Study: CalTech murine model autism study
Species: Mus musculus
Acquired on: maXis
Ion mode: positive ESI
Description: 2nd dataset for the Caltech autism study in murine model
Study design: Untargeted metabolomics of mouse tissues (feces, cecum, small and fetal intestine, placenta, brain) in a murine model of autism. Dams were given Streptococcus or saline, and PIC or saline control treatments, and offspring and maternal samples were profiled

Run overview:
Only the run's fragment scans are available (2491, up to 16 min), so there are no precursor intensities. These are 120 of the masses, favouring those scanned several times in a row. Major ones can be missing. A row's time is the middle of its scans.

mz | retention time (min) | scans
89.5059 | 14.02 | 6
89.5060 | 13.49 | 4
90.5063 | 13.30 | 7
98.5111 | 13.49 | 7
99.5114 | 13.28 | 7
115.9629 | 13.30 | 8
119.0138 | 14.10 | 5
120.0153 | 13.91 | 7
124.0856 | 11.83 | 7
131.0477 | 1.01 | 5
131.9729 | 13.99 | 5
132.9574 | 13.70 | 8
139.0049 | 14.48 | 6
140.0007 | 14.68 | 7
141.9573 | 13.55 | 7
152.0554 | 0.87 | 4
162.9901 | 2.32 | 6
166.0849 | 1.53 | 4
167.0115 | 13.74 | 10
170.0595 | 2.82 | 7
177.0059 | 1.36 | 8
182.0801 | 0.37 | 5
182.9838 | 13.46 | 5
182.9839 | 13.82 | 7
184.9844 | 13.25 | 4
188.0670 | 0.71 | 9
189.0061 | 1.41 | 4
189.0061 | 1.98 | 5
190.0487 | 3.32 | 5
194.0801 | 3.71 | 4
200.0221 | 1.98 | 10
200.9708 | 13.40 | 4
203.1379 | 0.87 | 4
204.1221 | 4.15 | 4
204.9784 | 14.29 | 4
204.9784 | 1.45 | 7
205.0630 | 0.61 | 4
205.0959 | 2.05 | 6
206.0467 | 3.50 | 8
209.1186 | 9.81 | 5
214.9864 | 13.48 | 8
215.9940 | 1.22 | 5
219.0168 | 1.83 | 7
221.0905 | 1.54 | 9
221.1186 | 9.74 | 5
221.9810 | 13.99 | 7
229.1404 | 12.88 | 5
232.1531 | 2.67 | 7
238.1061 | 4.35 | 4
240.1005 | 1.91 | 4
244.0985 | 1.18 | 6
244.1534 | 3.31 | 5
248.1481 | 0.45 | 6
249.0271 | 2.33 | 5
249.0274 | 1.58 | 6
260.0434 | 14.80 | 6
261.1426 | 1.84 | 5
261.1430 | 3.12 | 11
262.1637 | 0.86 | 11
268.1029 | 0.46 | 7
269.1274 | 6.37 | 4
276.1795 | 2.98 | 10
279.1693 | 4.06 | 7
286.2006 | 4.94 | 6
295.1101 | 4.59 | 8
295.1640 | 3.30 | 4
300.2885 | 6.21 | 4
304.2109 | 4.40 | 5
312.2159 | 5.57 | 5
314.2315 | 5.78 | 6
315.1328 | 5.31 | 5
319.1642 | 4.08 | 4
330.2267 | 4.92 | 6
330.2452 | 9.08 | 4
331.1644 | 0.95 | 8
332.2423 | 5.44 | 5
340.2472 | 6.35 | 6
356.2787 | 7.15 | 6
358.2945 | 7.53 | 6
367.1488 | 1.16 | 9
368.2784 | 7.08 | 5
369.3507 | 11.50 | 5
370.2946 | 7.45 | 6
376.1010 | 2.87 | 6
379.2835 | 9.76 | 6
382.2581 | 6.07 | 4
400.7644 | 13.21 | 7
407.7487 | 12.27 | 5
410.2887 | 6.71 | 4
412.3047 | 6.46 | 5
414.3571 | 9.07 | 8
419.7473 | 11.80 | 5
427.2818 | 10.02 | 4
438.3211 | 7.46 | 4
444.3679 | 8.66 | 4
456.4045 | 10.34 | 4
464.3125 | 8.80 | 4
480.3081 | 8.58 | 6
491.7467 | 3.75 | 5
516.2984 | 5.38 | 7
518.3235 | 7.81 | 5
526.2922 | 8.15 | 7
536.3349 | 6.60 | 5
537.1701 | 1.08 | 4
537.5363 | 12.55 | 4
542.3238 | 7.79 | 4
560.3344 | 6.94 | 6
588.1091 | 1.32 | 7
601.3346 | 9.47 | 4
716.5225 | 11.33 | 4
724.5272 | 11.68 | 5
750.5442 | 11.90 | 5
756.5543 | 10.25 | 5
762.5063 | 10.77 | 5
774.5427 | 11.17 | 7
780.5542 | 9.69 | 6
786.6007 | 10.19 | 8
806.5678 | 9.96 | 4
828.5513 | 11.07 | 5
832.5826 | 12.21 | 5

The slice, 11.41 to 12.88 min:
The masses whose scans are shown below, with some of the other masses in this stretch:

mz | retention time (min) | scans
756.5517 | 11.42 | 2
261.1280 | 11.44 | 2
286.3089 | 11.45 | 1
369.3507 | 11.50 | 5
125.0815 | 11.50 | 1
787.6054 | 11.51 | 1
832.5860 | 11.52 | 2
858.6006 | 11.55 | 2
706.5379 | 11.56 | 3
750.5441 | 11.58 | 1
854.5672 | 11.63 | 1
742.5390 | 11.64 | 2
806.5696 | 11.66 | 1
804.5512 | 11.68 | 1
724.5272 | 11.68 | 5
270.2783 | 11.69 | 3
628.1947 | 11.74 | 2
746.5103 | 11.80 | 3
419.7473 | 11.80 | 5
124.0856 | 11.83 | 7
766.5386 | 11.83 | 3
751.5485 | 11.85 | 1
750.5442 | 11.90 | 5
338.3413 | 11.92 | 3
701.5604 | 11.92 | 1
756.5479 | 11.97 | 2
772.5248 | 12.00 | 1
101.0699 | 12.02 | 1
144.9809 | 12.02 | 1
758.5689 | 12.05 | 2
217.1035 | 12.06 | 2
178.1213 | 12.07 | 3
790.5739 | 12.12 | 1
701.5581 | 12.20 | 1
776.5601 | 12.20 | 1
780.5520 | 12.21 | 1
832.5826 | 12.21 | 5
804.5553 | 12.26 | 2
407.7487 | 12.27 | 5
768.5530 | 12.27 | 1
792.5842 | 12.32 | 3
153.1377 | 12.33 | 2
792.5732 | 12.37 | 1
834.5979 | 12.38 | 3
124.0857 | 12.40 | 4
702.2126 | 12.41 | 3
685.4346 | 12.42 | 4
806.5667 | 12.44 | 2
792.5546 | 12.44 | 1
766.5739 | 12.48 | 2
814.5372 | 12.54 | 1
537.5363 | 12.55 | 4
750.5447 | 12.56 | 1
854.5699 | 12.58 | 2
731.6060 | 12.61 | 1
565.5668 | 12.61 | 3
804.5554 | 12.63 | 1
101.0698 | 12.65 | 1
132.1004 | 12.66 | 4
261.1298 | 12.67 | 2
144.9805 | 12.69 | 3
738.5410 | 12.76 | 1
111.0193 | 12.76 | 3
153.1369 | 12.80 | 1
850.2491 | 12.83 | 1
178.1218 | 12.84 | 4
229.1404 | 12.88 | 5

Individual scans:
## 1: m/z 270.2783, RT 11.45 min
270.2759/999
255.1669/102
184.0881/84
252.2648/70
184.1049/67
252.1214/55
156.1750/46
Tentative composition C17H36NO+.

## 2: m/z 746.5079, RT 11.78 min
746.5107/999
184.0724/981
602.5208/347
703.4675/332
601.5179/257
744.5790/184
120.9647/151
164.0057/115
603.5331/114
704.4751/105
Tentative composition C41H74NNaO7P+. Estimated probability 0.61. Class: Glycerophospholipids.
Peak formulas, by exact mass:
- 601.5179 C39H69O4+
- 703.4675 C39H69NaO7P+
- 746.5107 C41H74NNaO7P+ precursor

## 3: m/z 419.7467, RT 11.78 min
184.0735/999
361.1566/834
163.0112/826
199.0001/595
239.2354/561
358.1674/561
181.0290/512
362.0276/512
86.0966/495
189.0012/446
Low-mass fragments fit 86.0966 C5H12N+.

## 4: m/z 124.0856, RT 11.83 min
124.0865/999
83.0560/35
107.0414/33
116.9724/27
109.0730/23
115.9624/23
Tentative composition C6H10N3+. This scan alone may not settle the call.

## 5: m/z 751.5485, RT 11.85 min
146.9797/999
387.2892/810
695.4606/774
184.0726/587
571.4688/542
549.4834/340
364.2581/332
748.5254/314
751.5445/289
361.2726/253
Not annotated.

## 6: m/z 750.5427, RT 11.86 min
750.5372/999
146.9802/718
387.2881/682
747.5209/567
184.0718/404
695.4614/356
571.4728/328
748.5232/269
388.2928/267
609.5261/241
Ion formula C43H77NO7P+; adduct and structure open. Estimated probability 0.96. Class: Glycerophospholipids.
Peak formulas, by exact mass:
- 184.0718 C5H15NO4P+
- 387.2881 C25H39O3+
- 750.5372 C43H77NO7P+ precursor

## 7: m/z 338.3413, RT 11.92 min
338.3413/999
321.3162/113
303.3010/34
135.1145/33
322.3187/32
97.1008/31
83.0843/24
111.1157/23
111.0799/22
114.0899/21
Ion formula C22H44NO+; adduct and structure open.

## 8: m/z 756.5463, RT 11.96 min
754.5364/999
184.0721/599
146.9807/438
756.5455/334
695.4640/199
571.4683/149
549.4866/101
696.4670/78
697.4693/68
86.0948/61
Tentative composition C42H79NO8P+.

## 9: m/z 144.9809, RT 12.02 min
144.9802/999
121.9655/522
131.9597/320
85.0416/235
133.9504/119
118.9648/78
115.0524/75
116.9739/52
Probably not a sample metabolite as such: iron adduct ion, FeC3H7NO2+. This scan alone may not settle the call. Estimated probability 0.91.

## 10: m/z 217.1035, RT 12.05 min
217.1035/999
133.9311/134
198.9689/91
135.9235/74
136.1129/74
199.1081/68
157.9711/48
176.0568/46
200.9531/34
Likely inorganic or metal-containing ion. This scan alone may not settle the call. Estimated probability 0.78.

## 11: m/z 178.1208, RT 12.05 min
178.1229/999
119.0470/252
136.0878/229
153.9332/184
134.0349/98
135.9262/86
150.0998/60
Tentative composition C11H16NO+. This scan alone may not settle the call. Estimated probability 0.85.
Peak formulas, by exact mass:
- 119.0470 C8H7O+
- 178.1229 C11H16NO+ precursor

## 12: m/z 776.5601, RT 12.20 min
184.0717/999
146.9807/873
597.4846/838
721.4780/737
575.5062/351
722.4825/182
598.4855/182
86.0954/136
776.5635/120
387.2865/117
Tentative composition C45H79NO7P+.

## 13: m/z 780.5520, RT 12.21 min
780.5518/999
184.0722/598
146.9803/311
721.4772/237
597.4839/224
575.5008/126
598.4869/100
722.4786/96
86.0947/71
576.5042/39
Tentative composition C42H80NNaO8P+. Estimated probability 0.62. Class: Glycerophospholipids.
Peak formulas, by exact mass:
- 86.0947 C5H12N+
- 146.9803 C2H5NaO4P+
- 721.4772 C39H71NaO8P+

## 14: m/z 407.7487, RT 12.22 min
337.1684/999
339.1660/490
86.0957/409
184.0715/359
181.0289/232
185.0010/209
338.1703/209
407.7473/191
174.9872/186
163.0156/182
Low-mass fragments fit 86.0957 C5H12N+.

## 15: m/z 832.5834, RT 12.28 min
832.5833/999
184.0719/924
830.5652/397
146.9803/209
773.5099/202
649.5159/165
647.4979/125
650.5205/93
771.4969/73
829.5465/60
Ion C48H83NO8P+, likely [M+H]+ of C48H82NO8P; structure open. Estimated probability 0.87. Class: Glycerophospholipids. This scan alone may not settle the call.
Peak formulas, by exact mass:
- 184.0719 C5H15NO4P+
- 773.5099 C45H74O8P+
- 832.5833 C48H83NO8P+ precursor

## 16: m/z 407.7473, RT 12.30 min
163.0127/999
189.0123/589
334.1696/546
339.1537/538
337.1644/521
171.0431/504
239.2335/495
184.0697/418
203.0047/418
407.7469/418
Not annotated.

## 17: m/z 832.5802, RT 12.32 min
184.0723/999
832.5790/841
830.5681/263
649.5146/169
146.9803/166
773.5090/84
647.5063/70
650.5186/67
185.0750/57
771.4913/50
Ion C48H83NO8P+, likely [M+H]+ of C48H82NO8P; structure open. Estimated probability 0.87. Class: Glycerophospholipids. This scan alone may not settle the call.
Peak formulas, by exact mass:
- 184.0723 C5H15NO4P+
- 773.5090 C45H74O8P+
- 832.5790 C48H83NO8P+ precursor

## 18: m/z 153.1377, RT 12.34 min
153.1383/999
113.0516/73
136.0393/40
Tentative composition C9H17N2+. This scan alone may not settle the call.

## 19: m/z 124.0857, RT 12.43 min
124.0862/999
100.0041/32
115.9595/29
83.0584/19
Ion formula C6H10N3+; adduct and structure open. This scan alone may not settle the call.

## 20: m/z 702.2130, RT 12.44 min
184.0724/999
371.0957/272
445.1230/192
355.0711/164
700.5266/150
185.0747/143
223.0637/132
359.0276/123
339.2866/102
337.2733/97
Likely siloxane background ion. This scan alone may not settle the call. Estimated probability 0.93.

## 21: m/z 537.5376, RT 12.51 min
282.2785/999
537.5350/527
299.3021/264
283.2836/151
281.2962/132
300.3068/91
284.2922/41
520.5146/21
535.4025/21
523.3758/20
[M+H]+ of C34H68N2O2; a weak lead is N-[2-(hexadecanoylamino)ethyl]hexadecanamide, CCCCCCCCCCCCCCCC(=O)NCCNC(=O)CCCCCCCCCCCCCCC or something close to it. Estimated probability 0.50. Class: Fatty Acyls.
Peak formulas, by exact mass:
- 282.2785 C18H36NO+
- 284.2922 C18H38NO+
- 299.3021 C18H39N2O+
- 537.5350 C34H69N2O2+ precursor
Structure candidates for C34H68N2O2 [M+H]+, most likely first:
- N-[2-(hexadecanoylamino)ethyl]hexadecanamide, CCCCCCCCCCCCCCCC(=O)NCCNC(=O)CCCCCCCCCCCCCCC 0.48
- something else 0.52

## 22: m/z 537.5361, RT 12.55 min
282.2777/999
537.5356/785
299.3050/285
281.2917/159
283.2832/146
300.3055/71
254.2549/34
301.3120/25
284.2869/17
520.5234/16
[M+H]+ of C34H68N2O2; a weak lead is N-[2-(hexadecanoylamino)ethyl]hexadecanamide, CCCCCCCCCCCCCCCC(=O)NCCNC(=O)CCCCCCCCCCCCCCC or something close to it. Estimated probability 0.51. Class: Fatty Acyls.
Peak formulas, by exact mass:
- 281.2917 C18H37N2+
- 282.2777 C18H36NO+
- 299.3050 C18H39N2O+
- 537.5356 C34H69N2O2+ precursor
Structure candidates for C34H68N2O2 [M+H]+, most likely first:
- N-[2-(hexadecanoylamino)ethyl]hexadecanamide, CCCCCCCCCCCCCCCC(=O)NCCNC(=O)CCCCCCCCCCCCCCC 0.49
- something else 0.51

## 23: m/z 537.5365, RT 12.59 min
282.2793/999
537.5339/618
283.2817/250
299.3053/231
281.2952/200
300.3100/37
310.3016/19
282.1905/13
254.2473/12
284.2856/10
[M+H]+ of C34H68N2O2; a weak lead is N-[2-(hexadecanoylamino)ethyl]hexadecanamide, CCCCCCCCCCCCCCCC(=O)NCCNC(=O)CCCCCCCCCCCCCCC or something close to it. Estimated probability 0.51. Class: Fatty Acyls.
Peak formulas, by exact mass:
- 281.2952 C18H37N2+
- 282.2793 C18H36NO+
- 299.3053 C18H39N2O+
- 537.5339 C34H69N2O2+ precursor
Structure candidates for C34H68N2O2 [M+H]+, most likely first:
- N-[2-(hexadecanoylamino)ethyl]hexadecanamide, CCCCCCCCCCCCCCCC(=O)NCCNC(=O)CCCCCCCCCCCCCCC 0.49
- something else 0.51

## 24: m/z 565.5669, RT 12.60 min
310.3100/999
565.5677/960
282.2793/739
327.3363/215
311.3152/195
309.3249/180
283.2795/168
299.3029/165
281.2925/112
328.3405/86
[M+H]+ of C36H72N2O2; a weak lead is N-[2-(hexadecanoylamino)ethyl]octadecanamide, CCCCCCCCCCCCCCCCCC(=O)NCCNC(=O)CCCCCCCCCCCCCCC or something close to it. Estimated probability 0.55.
Peak formulas, by exact mass:
- 281.2925 C18H37N2+
- 282.2793 C18H36NO+
- 299.3029 C18H39N2O+
- 309.3249 C20H41N2+
- 310.3100 C20H40NO+
- 327.3363 C20H43N2O+
- 565.5677 C36H73N2O2+ precursor

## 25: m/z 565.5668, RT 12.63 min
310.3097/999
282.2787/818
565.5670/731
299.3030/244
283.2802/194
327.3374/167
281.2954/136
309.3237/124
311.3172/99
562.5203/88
[M+H]+ of C36H72N2O2; a weak lead is N-[2-(hexadecanoylamino)ethyl]octadecanamide, CCCCCCCCCCCCCCCCCC(=O)NCCNC(=O)CCCCCCCCCCCCCCC or something close to it. Estimated probability 0.55.
Peak formulas, by exact mass:
- 281.2954 C18H37N2+
- 282.2787 C18H36NO+
- 299.3030 C18H39N2O+
- 309.3237 C20H41N2+
- 310.3097 C20H40NO+
- 327.3374 C20H43N2O+
- 565.5670 C36H73N2O2+ precursor

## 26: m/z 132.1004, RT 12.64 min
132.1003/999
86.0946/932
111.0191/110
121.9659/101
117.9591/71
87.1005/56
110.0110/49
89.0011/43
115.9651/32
[M+H]+ of C6H13NO2; a weak lead is Leucine, CC(C)CC(N)C(=O)O or something close to it. Estimated probability 0.53. Class: Carboxylic acids and derivatives. This scan alone may not settle the call.
Peak formulas, by exact mass:
- 86.0946 C5H12N+
- 132.1003 C6H14NO2+ precursor

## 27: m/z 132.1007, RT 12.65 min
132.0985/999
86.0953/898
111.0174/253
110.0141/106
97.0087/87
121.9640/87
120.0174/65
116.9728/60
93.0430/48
Formula candidates: C6H14NO2+, score 0.24. Mass differences fit CH2O2 to 86.0953. Low-mass fragments fit 86.0953 C5H12N+. Often a marker: 86.0953 (leucine or isoleucine immonium); isomers are possible.

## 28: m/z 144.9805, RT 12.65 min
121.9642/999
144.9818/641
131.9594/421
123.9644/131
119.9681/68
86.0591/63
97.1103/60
Likely inorganic or metal-containing ion. Estimated probability 0.80.

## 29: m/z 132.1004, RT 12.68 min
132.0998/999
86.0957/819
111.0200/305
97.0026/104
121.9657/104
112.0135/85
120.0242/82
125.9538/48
Ion C6H14NO2+, likely [M+H]+ of C6H13NO2; structure open. Estimated probability 0.88. Class: Carboxylic acids and derivatives. This scan alone may not settle the call.
Peak formulas, by exact mass:
- 86.0957 C5H12N+
- 132.0998 C6H14NO2+ precursor
Structure candidates for C6H13NO2 [M+H]+, most likely first:
- Leucine, CC(C)CC(N)C(=O)O 0.41
- Isoleucine, CCC(C)C(N)C(=O)O 0.08
- something else 0.51

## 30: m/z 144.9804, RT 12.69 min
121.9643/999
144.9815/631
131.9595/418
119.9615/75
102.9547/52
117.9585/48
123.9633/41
Likely inorganic or metal-containing ion. This scan alone may not settle the call. Estimated probability 0.75.

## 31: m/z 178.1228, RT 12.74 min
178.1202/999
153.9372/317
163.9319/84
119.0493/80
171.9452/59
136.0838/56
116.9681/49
Tentative composition C11H16NO+. This scan alone may not settle the call.

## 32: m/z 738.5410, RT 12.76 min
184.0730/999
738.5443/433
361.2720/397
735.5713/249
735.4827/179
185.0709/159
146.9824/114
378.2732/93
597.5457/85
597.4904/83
Probably PC O-34:5, C42H76NO7P, as [M+H]+. Estimated probability 0.75.
Peak formulas, by exact mass:
- 146.9824 C4H4O4P+
- 361.2720 C23H37O3+
- 378.2732 C19H41NO4P+
- 738.5443 C42H77NO7P+ precursor

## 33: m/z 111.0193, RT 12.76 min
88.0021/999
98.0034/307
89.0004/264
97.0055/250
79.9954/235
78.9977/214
Tentative composition C2H8O3P+. This scan alone may not settle the call. Much of the strong signal is not assigned to this ion.

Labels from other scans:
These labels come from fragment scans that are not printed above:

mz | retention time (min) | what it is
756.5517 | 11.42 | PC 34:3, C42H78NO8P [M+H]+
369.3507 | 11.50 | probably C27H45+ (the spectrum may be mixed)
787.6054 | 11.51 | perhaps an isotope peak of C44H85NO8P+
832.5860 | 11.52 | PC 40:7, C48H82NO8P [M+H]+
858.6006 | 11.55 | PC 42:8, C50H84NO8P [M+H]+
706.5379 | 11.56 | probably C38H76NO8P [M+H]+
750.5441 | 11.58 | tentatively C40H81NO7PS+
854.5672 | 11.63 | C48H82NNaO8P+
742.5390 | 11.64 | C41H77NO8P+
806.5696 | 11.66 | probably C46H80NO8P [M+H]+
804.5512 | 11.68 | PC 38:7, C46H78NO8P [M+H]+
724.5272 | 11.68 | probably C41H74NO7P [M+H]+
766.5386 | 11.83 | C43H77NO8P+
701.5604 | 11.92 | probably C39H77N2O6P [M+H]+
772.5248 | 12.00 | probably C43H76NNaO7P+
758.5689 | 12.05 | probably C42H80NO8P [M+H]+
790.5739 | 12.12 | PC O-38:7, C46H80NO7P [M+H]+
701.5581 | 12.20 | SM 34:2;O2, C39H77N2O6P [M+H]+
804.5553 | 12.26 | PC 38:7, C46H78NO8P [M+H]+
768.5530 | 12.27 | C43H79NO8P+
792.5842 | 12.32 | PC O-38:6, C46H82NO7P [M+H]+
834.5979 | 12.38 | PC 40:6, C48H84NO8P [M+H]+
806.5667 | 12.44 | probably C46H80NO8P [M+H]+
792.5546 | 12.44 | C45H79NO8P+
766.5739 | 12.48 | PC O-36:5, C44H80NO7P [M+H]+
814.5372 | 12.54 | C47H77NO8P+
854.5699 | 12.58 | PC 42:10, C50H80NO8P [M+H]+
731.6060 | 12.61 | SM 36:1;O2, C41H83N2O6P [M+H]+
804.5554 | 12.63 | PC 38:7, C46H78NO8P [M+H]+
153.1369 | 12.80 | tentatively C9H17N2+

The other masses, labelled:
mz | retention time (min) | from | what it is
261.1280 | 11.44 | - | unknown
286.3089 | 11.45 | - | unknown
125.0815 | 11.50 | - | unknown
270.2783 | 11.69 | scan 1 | tentatively C17H36NO+
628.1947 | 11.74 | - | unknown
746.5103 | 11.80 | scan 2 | tentatively C41H74NNaO7P+
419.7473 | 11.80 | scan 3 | unknown
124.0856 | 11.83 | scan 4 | tentatively C6H10N3+
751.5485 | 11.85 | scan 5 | unknown
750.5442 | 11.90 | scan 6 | C43H77NO7P+
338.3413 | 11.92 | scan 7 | probably C22H44NO+
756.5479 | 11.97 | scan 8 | tentatively C42H79NO8P+
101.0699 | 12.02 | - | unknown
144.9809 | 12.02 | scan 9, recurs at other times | probably an iron adduct ion (perhaps background, or a peak's tail)
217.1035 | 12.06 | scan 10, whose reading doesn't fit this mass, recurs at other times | unknown (perhaps background, or a peak's tail)
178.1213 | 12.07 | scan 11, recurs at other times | tentatively C11H16NO+ (perhaps background, or a peak's tail)
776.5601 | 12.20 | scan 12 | tentatively C45H79NO7P+
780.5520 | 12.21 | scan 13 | tentatively C42H80NNaO8P+
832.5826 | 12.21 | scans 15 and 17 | probably C48H82NO8P [M+H]+
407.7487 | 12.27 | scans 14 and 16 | unknown
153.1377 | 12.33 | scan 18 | tentatively C9H17N2+
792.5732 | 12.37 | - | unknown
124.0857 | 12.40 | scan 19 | probably C6H10N3+
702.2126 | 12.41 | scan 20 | probably a siloxane background ion
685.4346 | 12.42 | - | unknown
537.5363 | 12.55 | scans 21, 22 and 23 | tentatively N-[2-(hexadecanoylamino)ethyl]hexadecanamide or an isomer, C34H68N2O2 [M+H]+, usually a lab contaminant
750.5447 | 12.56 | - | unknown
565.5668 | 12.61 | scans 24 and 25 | tentatively N-[2-(hexadecanoylamino)ethyl]octadecanamide or an isomer, C36H72N2O2 [M+H]+, usually a lab contaminant
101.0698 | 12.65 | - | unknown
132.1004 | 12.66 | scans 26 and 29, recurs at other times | tentatively Leucine or an isomer, C6H13NO2 [M+H]+ (perhaps background, or a peak's tail)
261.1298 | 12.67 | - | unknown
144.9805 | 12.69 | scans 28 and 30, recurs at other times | probably an inorganic or metal-containing ion (perhaps background, or a peak's tail)
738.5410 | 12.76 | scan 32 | likely PC O-34:5, C42H76NO7P [M+H]+
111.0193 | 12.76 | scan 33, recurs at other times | tentatively C2H8O3P+ (the spectrum may be mixed) (perhaps background, or a peak's tail)
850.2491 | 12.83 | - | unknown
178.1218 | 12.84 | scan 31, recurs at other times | tentatively C11H16NO+ (perhaps background, or a peak's tail)
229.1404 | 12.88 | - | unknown